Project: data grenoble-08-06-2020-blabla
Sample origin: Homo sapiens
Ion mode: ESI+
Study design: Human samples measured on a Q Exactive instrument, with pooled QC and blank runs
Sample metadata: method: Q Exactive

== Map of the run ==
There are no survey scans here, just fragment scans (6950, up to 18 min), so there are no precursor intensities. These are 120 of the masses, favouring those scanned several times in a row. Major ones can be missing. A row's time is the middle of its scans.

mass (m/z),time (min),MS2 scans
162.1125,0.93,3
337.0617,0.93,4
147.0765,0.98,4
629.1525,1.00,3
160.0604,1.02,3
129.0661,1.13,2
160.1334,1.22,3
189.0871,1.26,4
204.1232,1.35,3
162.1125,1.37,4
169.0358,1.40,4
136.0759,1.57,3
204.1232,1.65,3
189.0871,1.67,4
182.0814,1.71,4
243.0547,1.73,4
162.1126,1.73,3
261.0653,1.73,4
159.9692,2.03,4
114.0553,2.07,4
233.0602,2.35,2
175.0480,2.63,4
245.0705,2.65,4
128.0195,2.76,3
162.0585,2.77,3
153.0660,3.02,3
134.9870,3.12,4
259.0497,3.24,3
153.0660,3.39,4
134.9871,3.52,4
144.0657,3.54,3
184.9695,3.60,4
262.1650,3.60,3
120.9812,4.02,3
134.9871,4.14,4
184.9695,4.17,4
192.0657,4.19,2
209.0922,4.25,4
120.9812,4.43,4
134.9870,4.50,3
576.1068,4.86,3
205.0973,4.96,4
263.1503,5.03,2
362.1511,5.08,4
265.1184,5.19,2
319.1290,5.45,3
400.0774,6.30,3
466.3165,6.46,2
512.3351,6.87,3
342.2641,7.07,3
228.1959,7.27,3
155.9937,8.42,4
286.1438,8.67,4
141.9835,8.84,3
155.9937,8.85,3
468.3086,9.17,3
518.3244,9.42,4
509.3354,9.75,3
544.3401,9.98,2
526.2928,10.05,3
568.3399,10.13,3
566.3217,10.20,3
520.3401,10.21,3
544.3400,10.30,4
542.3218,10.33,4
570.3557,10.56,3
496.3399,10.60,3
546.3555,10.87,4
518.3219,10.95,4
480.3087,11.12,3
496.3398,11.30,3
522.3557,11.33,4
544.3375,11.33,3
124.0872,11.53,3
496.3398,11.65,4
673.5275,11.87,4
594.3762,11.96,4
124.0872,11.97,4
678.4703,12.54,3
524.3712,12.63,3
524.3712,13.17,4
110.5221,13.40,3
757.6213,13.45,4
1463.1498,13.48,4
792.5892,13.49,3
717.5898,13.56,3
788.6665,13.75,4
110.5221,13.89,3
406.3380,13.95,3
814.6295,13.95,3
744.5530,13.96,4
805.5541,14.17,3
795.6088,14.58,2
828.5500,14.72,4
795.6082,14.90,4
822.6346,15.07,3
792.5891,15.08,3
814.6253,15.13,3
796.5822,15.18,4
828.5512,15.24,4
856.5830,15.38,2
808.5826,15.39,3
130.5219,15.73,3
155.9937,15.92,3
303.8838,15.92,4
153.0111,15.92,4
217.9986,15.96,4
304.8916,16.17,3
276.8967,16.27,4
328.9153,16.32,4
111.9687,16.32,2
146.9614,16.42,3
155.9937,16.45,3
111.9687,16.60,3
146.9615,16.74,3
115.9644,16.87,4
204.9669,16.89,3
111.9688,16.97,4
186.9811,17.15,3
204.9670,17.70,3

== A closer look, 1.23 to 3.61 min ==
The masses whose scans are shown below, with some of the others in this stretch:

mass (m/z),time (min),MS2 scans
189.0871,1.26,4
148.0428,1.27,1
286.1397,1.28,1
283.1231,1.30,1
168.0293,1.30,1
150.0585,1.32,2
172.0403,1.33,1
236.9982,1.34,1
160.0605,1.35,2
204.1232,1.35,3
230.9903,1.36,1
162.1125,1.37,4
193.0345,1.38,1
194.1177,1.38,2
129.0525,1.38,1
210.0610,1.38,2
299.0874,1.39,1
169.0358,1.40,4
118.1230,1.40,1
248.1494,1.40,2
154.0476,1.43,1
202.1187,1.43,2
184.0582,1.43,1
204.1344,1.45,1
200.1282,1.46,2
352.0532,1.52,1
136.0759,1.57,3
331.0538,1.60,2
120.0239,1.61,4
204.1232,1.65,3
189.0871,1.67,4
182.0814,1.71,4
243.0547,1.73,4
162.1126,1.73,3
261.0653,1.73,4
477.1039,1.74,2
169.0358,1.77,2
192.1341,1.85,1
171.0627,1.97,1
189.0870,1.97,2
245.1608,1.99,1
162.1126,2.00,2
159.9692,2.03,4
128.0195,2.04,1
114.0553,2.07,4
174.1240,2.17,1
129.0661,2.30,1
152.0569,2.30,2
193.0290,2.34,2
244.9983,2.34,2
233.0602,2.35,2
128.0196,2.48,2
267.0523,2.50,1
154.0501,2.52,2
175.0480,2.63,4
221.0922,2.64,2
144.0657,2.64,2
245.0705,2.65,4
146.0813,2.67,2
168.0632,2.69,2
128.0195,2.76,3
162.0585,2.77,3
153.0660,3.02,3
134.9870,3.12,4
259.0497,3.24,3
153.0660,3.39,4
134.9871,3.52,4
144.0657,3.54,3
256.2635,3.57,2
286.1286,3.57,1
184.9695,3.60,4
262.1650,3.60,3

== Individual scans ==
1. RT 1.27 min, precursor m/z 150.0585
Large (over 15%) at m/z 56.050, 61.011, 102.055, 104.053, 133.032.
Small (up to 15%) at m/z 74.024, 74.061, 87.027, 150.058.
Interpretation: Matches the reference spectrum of Methionine. Formula C5H11NO2S, ion [M+H]+, structure C(N)(CCSC)C(=O)O.
Fragment ions:
56.050 C3H6N+ (loss of C2H6O2S)
61.011 C2H5S+ (loss of C3H7NO2)
74.024 C2H4NO2+ (loss of C3H8S)
74.061 C3H8NO+ (loss of C2H4OS)
87.027 C4H7S+ (loss of CH5NO2)
102.055 C4H8NO2+ (loss of CH4S)
104.053 C4H10NS+ (loss of CH2O2)
133.032 C5H9O2S+ (loss of NH3)
150.058 C5H12NO2S+ precursor

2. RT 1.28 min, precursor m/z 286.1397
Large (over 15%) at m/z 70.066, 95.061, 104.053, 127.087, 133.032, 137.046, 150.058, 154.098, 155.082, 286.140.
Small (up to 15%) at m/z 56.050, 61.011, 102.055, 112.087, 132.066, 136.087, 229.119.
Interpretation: [M+H]+ of C12H19N3O5; probably Glycyl-prolyl-hydroxyproline, NCC(=O)N1CCCC1C(=O)N1CC(O)CC1C(=O)O or a near isomer. Estimated probability 0.72. Class: Carboxylic acids and derivatives.
Fragment ions:
56.050 C3H6N+
70.066 C4H8N+
95.061 C5H7N2+
112.087 C5H10N3+
127.087 C6H11N2O+
132.066 C5H10NO3+
136.087 C7H10N3+
137.046 C4H9O5+
154.098 C7H12N3O+
155.082 C7H11N2O2+
286.140 C12H20N3O5+ precursor

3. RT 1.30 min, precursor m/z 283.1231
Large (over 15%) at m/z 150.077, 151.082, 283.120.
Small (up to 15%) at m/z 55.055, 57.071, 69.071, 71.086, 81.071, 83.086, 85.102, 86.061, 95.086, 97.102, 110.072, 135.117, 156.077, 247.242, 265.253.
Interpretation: Losses from the precursor: C5H8O4 to 151.082. Small ions: 156.077 C6H10N3O2+, 110.072 C5H8N3+, 97.102 C7H13+, 95.086 C7H11+, 86.061 C4H8NO+, 85.102 C6H13+, 83.086 C6H11+, 81.071 C6H9+, 71.086 C5H11+, 69.071 C5H9+.

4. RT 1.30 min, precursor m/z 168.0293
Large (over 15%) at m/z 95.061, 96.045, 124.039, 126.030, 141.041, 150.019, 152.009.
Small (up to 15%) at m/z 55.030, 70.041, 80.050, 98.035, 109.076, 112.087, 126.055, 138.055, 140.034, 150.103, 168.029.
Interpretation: Losses from the precursor: H2O to 150.019, CO2 to 124.039. Small ions: 124.039 C6H6NO2+, 98.035 C3H4N3O+, 96.045 C5H6NO+.

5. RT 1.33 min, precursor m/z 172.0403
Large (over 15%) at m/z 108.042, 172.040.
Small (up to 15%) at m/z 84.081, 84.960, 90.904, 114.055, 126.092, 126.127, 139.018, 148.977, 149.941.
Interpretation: Appears at about the same time as scan 1, and together they fit one molecule, C5H11NO2S, as [M+H]+ there and [M+Na]+ here. The ion is then C5H11NNaO2S+.
Fragment ions:
108.042 C4H7NNaO+ (loss of CH4OS)
172.040 C5H11NNaO2S+ precursor

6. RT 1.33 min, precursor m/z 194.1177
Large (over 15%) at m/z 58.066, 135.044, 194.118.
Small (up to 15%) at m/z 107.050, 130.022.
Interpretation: [M]+ of C11H16NO2; best candidate, uncertain: (4-carboxyphenyl)methyl-trimethylazanium, C[N+](C)(C)Cc1ccc(C(=O)O)cc1. Estimated probability 0.57.
Chance of each structure for C11H16NO2 [M]+:
0.57 (4-carboxyphenyl)methyl-trimethylazanium, C[N+](C)(C)Cc1ccc(C(=O)O)cc1
0.06 (3-carboxyphenyl)methyl-trimethylazanium, C[N+](C)(C)Cc1cccc(C(=O)O)c1
0.37 other
Fragment ions:
58.066 C3H8N+
107.050 C7H7O+ (loss of C4H9NO)
135.044 C8H7O2+ (loss of C3H9N)
194.118 C11H16NO2+ precursor

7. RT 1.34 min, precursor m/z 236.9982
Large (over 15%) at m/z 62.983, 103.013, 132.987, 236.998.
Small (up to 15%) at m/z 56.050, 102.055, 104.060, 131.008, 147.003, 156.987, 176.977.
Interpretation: Tentative formulas, best first: C7H10O5PS+ 0.25.

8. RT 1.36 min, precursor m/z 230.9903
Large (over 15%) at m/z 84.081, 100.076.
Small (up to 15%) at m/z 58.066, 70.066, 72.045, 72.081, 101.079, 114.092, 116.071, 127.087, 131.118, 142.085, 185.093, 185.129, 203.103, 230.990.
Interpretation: No confident match or formula.

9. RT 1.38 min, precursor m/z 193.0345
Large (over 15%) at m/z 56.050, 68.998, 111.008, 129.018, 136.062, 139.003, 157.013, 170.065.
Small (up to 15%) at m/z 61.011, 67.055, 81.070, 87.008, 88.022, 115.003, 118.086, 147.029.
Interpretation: Likely Citric acid, O=C(O)CC(O)(CC(=O)O)C(=O)O (C6H8O7, [M+H]+). Estimated probability 0.71.
Chance of each structure for C6H8O7 [M+H]+:
0.71 Citric acid, O=C(O)CC(O)(CC(=O)O)C(=O)O
0.09 2-[(3R)-3,5,5-trihydroxy-2-oxooxolan-3-yl]acetic acid, O=C(O)CC1(O)CC(O)(O)OC1=O
0.09 2-(dioxiran-3-ylmethyl)-2-hydroxybutanedioic acid, O=C(O)CC(O)(CC1OO1)C(=O)O
0.11 other
Fragment ions:
68.998 C3HO2+
87.008 C3H3O3+
111.008 C5H3O3+
115.003 C4H3O4+ (loss of C2H6O3)
129.018 C5H5O4+ (loss of CH2O2 + H2O)
147.029 C5H7O5+ (loss of CH2O2)
157.013 C6H5O5+ (loss of 2 H2O)

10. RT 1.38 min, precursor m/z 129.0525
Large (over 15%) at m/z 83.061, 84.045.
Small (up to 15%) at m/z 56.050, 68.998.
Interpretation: Small ions: 84.045 C4H6NO+, 83.061 C4H7N2+.

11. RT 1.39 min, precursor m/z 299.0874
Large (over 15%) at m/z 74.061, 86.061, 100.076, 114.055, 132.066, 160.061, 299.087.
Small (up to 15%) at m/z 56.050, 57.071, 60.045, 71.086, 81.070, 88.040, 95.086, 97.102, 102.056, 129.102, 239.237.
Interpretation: Small ions: 132.066 C5H10NO3+, 114.055 C5H8NO2+, 102.056 C4H8NO2+, 100.076 C5H10NO+, 88.040 C3H6NO2+, 86.061 C4H8NO+, 74.061 C3H8NO+.

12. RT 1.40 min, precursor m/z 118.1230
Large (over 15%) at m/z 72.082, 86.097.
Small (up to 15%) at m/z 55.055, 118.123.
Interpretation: C6H16NO+; most likely C6H15NO as [M+H]+. No structure assigned. Estimated probability 0.76.
Fragment ions:
55.055 C4H7+
72.082 C4H10N+ (loss of C2H6O)
86.097 C5H12N+ (loss of CH4O)
118.123 C6H16NO+ precursor

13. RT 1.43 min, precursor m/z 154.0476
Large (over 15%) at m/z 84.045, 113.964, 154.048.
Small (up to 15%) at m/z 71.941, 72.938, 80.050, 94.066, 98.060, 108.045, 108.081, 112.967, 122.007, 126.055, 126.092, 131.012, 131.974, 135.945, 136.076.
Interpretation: Composition C5H9NNaO3+; not identified further. Another ion of the same compound would help confirm this.

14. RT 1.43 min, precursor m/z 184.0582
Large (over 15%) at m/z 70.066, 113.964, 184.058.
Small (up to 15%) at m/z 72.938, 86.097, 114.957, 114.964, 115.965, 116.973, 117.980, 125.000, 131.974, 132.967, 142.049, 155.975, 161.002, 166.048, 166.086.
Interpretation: Tentative composition C6H11NNaO4+. This scan alone may not settle the call.

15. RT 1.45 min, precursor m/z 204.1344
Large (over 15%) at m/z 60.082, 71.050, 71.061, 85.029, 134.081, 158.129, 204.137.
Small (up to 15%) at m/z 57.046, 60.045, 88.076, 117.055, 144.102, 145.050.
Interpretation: Losses from the precursor: CH2O2 to 158.129. Small ions: 134.081 C5H12NO3+, 117.055 C5H9O3+, 85.029 C4H5O2+, 71.061 C3H7N2+, 71.050 C4H7O+.

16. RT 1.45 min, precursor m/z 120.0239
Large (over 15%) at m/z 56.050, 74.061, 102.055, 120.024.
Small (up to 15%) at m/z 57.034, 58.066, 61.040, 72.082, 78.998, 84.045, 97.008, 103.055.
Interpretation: No annotation.

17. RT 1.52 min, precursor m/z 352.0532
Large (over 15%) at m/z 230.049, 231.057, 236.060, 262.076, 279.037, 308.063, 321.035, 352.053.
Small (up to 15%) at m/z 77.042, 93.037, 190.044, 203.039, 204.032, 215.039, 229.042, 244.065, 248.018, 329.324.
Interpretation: No confident match or formula.

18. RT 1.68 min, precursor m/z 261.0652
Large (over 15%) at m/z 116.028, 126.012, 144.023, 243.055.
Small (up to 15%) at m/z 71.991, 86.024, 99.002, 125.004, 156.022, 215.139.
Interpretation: C8H13N4O4S+; most likely C8H12N4O4S as [M+H]+. No structure assigned. Estimated probability 0.77.
Chance of each structure for C8H12N4O4S [M+H]+:
0.21 CON=C(C(=O)NCC(O)O)c1csc(N)n1
0.79 other
Fragment ions:
71.991 C2H2NS+
86.024 C3H4NO2+
99.002 C3H3N2S+
116.028 C3H6N3S+
125.004 C4H3N3S+•
126.012 C4H4N3S+
144.023 C4H6N3OS+
156.022 C5H6N3OS+
243.055 C8H11N4O3S+ (loss of H2O)

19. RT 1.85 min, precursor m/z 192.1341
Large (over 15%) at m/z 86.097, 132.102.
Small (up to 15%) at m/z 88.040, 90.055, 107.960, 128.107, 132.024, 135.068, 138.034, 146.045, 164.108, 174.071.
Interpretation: Composition C7H18N3O3+; not identified further. Estimated probability 0.98. Class: Carboxylic acids and derivatives.
Chance of each structure for C7H14N2O3 [M+NH4]+:
0.17 CC(C)CC(NC(N)=O)C(=O)O
0.83 other
Fragment ions:
86.097 C5H12N+
88.040 C3H6NO2+
90.055 C3H8NO2+
132.102 C6H14NO2+ (loss of CH4N2O)

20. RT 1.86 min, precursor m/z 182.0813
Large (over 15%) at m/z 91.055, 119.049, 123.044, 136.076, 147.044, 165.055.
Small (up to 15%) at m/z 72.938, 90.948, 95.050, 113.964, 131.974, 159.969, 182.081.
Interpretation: Composition C9H12NO3+; not identified further. Estimated probability 1.00. Class: Carboxylic acids and derivatives.
Fragment ions:
91.055 C7H7+ (loss of C2H5NO3)
95.050 C6H7O+ (loss of C3H5NO2)
119.049 C8H7O+ (loss of CH5NO2)
123.044 C7H7O2+ (loss of C2H5NO)
136.076 C8H10NO+ (loss of CH2O2)
147.044 C9H7O2+ (loss of H2O + NH3)
165.055 C9H9O3+ (loss of NH3)
182.081 C9H12NO3+ precursor

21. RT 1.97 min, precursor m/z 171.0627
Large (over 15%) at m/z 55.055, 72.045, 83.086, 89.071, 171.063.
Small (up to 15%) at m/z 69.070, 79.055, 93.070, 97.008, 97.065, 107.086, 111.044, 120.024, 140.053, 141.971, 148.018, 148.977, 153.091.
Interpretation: C6H12NaO4+; most likely C6H12O4 as [M+Na]+. No structure assigned.

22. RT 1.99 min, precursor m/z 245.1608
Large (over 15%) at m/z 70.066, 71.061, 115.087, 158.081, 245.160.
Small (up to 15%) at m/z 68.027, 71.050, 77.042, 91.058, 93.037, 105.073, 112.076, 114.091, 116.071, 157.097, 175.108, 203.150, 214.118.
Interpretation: C10H21N4O3+; most likely C10H20N4O3 as [M+H]+. No structure assigned. Estimated probability 0.93.
Chance of each structure for C10H20N4O3 [M+H]+:
0.22 CN=C(NC)NCCCC(NC(C)=O)C(=O)O (in silico)
0.78 other
Fragment ions:
70.066 C4H8N+
71.050 C4H7O+
71.061 C3H7N2+
112.076 C6H10NO+
114.091 C6H12NO+
115.087 C5H11N2O+
116.071 C5H10NO2+
157.097 C7H13N2O2+ (loss of C3H8N2O)
158.081 C7H12NO3+ (loss of C3H9N3)
175.108 C7H15N2O3+ (loss of C3H6N2)
245.160 C10H21N4O3+ precursor

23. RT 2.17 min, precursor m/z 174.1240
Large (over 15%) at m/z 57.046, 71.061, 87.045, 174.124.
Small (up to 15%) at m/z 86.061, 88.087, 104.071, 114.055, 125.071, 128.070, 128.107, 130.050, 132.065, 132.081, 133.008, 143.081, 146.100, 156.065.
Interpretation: C7H16N3O2+; most likely C7H15N3O2 as [M+H]+. No structure assigned. Estimated probability 0.90. Class: Carboxylic acids and derivatives.
Chance of each structure for C7H15N3O2 [M+H]+:
0.23 CN=C(NC)NCCCC(=O)O (in silico)
0.77 other
Fragment ions:
57.046 C2H5N2+
71.061 C3H7N2+
86.061 C4H8NO+ (loss of C3H8N2O)
87.045 C4H7O2+ (loss of C3H9N3)
88.087 C3H10N3+ (loss of C4H6O2)
104.071 C4H10NO2+ (loss of C3H6N2)
114.055 C5H8NO2+ (loss of C2H8N2)
125.071 C6H9N2O+
128.070 C6H10NO2+ (loss of CH6N2)
143.081 C6H11N2O2+ (loss of CH5N)
174.124 C7H16N3O2+ precursor

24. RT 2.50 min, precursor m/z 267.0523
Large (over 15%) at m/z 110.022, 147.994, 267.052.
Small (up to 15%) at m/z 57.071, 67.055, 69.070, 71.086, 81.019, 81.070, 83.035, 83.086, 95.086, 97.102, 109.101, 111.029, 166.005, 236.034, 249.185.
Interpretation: [M+Na]+ of C8H12N4O3S; best candidate, uncertain: CON=C(C(=O)NCCO)c1csc(N)n1. Another ion of the same compound would help confirm this. Estimated probability 0.51.
Fragment ions:
57.071 C4H9+
67.055 C5H7+
71.086 C5H11+
81.070 C6H9+
110.022 C3H5NNaO2+
147.994 C4H3N3NaS+
267.052 C8H12N4NaO3S+ precursor

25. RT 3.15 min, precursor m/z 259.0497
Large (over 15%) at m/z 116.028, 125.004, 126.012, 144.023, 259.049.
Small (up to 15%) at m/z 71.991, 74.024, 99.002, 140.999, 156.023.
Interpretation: C8H11N4O4S+; most likely C8H10N4O4S as [M+H]+. No structure assigned. Estimated probability 0.95.
Chance of each structure for C8H10N4O4S [M+H]+:
0.20 CON=C(C(=O)NCC(=O)O)c1csc(N)n1 (in silico)
0.04 Nc1nc(C(C=O)=NOCC(N)C(=O)O)cs1
0.76 other
Fragment ions:
74.024 C2H4NO2+
99.002 C3H3N2S+
116.028 C3H6N3S+
125.004 C4H3N3S+•
126.012 C4H4N3S+
144.023 C4H6N3OS+
156.023 C5H6N3OS+
259.049 C8H11N4O4S+ precursor

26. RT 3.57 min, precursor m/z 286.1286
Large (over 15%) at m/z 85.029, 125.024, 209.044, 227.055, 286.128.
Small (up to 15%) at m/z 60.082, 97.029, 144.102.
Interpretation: Composition C13H20NO6+; not identified further. Estimated probability 0.99.
Fragment ions:
60.082 C3H10N+
85.029 C4H5O2+
125.024 C6H5O3+
209.044 C10H9O5+
227.055 C10H11O6+ (loss of C3H9N)
286.128 C13H20NO6+ precursor

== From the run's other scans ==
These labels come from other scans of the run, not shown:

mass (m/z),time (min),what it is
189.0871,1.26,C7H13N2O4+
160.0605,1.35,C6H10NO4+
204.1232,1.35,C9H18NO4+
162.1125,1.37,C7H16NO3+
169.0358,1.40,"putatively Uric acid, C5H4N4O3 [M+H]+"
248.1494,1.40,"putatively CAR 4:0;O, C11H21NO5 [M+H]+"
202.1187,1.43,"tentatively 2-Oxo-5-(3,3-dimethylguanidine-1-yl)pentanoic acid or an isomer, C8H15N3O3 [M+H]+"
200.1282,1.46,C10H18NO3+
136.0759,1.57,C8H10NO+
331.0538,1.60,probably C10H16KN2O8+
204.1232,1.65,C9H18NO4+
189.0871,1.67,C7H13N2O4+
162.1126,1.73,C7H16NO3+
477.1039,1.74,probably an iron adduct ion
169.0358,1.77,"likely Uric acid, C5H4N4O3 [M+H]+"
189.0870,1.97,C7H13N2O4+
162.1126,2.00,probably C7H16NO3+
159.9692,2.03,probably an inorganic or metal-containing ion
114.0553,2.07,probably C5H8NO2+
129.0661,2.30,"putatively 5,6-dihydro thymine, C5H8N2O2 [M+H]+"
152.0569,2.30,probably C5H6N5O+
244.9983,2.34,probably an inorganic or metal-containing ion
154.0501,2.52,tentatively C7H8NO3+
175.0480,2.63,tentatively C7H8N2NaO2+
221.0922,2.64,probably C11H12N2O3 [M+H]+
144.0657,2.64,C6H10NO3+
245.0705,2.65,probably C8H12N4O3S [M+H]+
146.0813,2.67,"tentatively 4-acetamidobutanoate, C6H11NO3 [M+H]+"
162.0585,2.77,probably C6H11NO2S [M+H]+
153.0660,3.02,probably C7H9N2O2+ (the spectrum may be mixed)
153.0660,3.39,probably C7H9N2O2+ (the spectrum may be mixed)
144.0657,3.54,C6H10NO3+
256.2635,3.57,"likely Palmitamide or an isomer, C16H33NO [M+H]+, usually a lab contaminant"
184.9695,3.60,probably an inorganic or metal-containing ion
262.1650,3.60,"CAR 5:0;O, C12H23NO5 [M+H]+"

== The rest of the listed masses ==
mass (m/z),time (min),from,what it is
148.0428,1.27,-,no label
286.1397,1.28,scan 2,"likely Glycyl-prolyl-hydroxyproline or an isomer, C12H19N3O5 [M+H]+"
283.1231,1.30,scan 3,no label
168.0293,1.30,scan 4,no label
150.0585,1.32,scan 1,"putatively Methionine, C5H11NO2S [M+H]+"
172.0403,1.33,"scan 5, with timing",probably [M+Na]+ of the molecule that gives 150.0585 (putatively Methionine)
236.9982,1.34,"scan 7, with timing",probably [M+2Na-H]+ of the molecule that gives 193.0345 (likely Citric acid)
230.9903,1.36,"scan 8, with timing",probably [M+K]+ of the molecule that gives 193.0345 (likely Citric acid)
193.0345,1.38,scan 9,"likely Citric acid, C6H8O7 [M+H]+"
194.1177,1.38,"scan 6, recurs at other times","tentatively (4-carboxyphenyl)methyl-trimethylazanium, C11H16NO2 [M]+, usually a lab contaminant (perhaps background, or a peak's tail)"
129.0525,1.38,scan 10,no label
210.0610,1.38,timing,probably [M+NH4]+ of the molecule that gives 193.0345 (likely Citric acid)
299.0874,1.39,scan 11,no label
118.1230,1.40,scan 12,probably C6H15NO [M+H]+
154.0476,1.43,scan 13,probably C5H9NNaO3+
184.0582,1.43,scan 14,tentatively C6H11NNaO4+
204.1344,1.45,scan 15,no label
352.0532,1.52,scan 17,no label
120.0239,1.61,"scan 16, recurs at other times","no label (perhaps background, or a peak's tail)"
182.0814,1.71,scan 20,C9H12NO3+
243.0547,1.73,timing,probably [M+H-H2O]+ of the molecule that gives 261.0653 (C8H12N4O4S)
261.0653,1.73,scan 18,probably C8H12N4O4S [M+H]+
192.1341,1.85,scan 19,C7H18N3O3+
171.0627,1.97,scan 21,probably C6H12O4 [M+Na]+
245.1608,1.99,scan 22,probably C10H20N4O3 [M+H]+
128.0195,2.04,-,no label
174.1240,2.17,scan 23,probably C7H15N3O2 [M+H]+
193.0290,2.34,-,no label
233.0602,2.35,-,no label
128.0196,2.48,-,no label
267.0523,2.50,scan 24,"tentatively CON=C(C(=O)NCCO)c1csc(N)n1, C8H12N4O3S [M+Na]+"
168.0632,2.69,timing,probably [M+Na]+ of the molecule that gives 146.0813 (tentatively 4-acetamidobutanoate)
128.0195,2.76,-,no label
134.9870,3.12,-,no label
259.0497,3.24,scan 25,probably C8H10N4O4S [M+H]+
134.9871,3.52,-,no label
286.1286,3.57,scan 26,C13H20NO6+

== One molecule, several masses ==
- At 1.32 min, 2 masses probably come from one molecule, putatively Methionine (C5H11NO2S): 150.0585 [M+H]+ and 172.0403 [M+Na]+.
- At 1.38 min, 4 masses probably come from one molecule, likely Citric acid (C6H8O7): 193.0345 [M+H]+, 210.0610 [M+NH4]+, 230.9903 [M+K]+ and 236.9982 [M+2Na-H]+.
- At 1.73 min, 2 masses probably come from one molecule, C8H12N4O4S: 261.0653 [M+H]+ and 243.0547 [M+H-H2O]+.
- At 2.67 min, 2 masses probably come from one molecule, tentatively 4-acetamidobutanoate (C6H11NO3): 146.0813 [M+H]+ and 168.0632 [M+Na]+.